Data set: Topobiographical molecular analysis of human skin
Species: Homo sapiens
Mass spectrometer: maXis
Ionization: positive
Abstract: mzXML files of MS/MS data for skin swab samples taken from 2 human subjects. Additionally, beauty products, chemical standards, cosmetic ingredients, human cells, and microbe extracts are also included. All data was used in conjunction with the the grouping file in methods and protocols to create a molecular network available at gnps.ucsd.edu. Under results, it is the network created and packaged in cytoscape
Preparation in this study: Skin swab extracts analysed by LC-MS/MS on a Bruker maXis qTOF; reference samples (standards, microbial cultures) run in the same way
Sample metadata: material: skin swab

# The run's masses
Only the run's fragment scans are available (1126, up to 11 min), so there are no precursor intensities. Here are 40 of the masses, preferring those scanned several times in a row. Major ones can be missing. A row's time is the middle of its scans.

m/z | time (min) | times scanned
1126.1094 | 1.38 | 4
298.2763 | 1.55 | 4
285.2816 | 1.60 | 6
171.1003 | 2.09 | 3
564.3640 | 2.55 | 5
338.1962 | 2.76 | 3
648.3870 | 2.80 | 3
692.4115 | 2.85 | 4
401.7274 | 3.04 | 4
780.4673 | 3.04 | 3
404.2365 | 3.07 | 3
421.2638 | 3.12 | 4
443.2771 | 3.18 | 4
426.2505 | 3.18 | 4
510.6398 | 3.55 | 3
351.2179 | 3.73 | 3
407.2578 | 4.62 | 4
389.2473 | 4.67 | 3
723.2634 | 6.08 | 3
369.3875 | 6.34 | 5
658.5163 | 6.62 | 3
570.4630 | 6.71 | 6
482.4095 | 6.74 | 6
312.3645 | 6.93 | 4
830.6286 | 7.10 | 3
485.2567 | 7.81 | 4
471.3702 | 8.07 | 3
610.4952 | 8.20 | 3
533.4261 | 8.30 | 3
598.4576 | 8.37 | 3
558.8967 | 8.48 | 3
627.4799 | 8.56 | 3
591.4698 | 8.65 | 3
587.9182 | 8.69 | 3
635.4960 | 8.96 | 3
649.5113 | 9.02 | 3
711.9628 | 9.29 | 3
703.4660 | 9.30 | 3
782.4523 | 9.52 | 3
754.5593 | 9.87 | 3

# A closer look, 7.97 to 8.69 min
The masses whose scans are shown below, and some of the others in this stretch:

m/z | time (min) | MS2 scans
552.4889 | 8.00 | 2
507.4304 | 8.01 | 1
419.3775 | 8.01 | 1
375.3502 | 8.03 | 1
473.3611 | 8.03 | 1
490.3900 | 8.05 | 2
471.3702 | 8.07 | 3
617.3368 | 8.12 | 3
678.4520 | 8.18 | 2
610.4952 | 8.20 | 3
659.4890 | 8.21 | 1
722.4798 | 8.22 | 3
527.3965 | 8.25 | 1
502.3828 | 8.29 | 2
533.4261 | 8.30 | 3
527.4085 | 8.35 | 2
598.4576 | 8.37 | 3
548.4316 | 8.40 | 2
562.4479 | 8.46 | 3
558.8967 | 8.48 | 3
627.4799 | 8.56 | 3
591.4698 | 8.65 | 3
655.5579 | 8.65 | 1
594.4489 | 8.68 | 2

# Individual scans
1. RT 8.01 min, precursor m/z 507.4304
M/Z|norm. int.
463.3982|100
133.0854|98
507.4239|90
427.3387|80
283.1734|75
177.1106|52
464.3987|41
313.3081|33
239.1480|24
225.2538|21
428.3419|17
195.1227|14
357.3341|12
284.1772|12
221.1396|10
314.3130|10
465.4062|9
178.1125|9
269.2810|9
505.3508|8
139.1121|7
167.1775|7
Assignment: Tentative composition C28H59O7+.
Structure candidates for C28H58O7 [M+H]+, most likely first:
  CCCCCCCCCCCCCCCCOCCOCCOCCOCCOCCOCCO: 37%
  not listed: 63%
Peak assignments:
  139.1121 = C9H15O+
  167.1775 = C12H23+
  195.1227 = C8H19O5+
  225.2538 = C16H33+
  239.1480 = C10H23O6+
  269.2810 = C18H37O+
  283.1734 = C12H27O7+
  313.3081 = C20H41O2+
  357.3341 = C22H45O3+
  427.3387 = C25H47O5+
  463.3982 = C26H55O6+ loss of C2H4O
  507.4239 = precursor

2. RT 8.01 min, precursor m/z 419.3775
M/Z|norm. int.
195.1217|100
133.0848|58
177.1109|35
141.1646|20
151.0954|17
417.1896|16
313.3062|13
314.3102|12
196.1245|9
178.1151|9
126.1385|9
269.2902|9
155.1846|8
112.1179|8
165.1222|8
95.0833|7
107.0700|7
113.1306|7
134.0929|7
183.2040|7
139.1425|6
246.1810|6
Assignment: Tentatively 2-[2-[2-(2-hexadecoxyethoxy)ethoxy]ethoxy]ethanol, CCCCCCCCCCCCCCCCOCCOCCOCCOCCO or a related isomer (C24H50O5, [M+H]+). Class: Organooxygen compounds.
Peak assignments:
  95.0833 = C7H11+
  107.0700 = C4H11O3+
  113.1306 = C8H17+
  141.1646 = C10H21+
  151.0954 = C6H15O4+
  195.1217 = C8H19O5+
  313.3062 = C20H41O2+

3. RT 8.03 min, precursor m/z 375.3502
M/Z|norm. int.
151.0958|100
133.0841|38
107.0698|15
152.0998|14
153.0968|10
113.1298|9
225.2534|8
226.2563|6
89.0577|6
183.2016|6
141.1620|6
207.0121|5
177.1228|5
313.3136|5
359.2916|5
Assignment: Tentatively 2-[2-(2-hexadecoxyethoxy)ethoxy]ethanol, CCCCCCCCCCCCCCCCOCCOCCOCCO or a related isomer (C22H46O4, [M+H]+).
Structure candidates for C22H46O4 [M+H]+, most likely first:
  2-[2-(2-hexadecoxyethoxy)ethoxy]ethanol, CCCCCCCCCCCCCCCCOCCOCCOCCO: 37%
  not listed: 63%
Peak assignments:
  107.0698 = C4H11O3+
  141.1620 = C10H21+
  151.0958 = C6H15O4+

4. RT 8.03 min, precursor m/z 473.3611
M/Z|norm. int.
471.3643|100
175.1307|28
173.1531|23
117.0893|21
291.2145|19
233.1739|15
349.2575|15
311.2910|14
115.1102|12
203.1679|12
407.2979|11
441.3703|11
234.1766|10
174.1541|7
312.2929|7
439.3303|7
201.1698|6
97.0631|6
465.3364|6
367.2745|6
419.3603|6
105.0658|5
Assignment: Tentative composition C30H49O4+. A better scan would help confirm this.

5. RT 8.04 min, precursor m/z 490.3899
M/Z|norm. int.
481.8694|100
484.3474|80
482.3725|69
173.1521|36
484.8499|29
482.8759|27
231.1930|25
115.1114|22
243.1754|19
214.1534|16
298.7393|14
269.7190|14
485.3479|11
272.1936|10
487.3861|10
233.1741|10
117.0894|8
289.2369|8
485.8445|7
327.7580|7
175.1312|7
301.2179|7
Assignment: Tentative composition C30H52NO4+. A better scan would help confirm this. Much of the strong signal is not assigned to this ion.

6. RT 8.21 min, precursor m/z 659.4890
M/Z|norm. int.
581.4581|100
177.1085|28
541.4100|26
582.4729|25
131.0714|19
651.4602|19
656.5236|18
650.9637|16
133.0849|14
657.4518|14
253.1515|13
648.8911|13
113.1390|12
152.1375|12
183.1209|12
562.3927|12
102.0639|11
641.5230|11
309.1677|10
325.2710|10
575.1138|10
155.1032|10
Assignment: Tentative composition C40H67O7+.

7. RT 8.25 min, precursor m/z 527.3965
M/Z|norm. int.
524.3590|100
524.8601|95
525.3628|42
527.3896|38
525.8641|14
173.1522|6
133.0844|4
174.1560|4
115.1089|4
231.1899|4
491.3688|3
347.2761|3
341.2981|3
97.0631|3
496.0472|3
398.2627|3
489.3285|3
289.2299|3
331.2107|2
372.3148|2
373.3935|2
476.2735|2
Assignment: Tentative composition C28H56NaO7+. Another ion of the same compound would help confirm this. Much of the strong signal is not assigned to this ion.

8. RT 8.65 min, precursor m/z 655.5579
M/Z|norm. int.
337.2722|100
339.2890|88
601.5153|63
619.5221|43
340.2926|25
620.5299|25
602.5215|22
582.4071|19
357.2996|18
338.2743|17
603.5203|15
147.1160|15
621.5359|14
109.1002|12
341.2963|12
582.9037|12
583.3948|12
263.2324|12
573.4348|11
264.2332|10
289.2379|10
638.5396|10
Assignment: Tentative composition C38H75N2O6+. This spectrum alone may not be enough to confirm it.
Peak assignments:
  109.1002 = C8H13+
  147.1160 = C11H15+
  264.2332 = C17H30NO+
  289.2379 = C16H33O4+
  337.2722 = C21H37O3+
  339.2890 = C21H39O3+
  357.2996 = C21H41O4+
  601.5153 = C34H69N2O6+ loss of C4H6

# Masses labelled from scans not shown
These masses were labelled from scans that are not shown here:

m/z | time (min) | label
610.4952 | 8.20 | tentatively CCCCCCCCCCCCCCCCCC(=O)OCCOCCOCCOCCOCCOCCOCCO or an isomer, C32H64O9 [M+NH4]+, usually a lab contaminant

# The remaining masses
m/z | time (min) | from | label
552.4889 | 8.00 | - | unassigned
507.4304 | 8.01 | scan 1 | tentatively C28H59O7+, in a PEG-type series, so probably a contaminant
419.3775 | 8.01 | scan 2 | tentatively 2-[2-[2-(2-hexadecoxyethoxy)ethoxy]ethoxy]ethanol or an isomer, C24H50O5 [M+H]+, usually a lab contaminant
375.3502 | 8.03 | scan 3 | tentatively 2-[2-(2-hexadecoxyethoxy)ethoxy]ethanol or an isomer, C22H46O4 [M+H]+, usually a lab contaminant
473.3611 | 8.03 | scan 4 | tentatively C30H49O4+
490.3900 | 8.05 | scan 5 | tentatively C30H52NO4+ (the spectrum may be mixed)
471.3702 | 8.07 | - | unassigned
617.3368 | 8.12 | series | likely a PEG-type polymer or detergent, in a series 44.026 Da apart in neutral mass
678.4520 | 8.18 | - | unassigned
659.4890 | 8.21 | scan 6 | tentatively C40H67O7+
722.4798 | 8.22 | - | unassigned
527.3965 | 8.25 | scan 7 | tentatively C28H56NaO7+ (the spectrum may be mixed)
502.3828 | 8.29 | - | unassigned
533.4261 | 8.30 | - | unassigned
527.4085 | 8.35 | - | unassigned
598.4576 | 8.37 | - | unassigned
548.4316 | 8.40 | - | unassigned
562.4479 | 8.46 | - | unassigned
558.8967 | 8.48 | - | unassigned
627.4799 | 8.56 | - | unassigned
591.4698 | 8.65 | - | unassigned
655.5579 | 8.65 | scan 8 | tentatively C38H75N2O6+
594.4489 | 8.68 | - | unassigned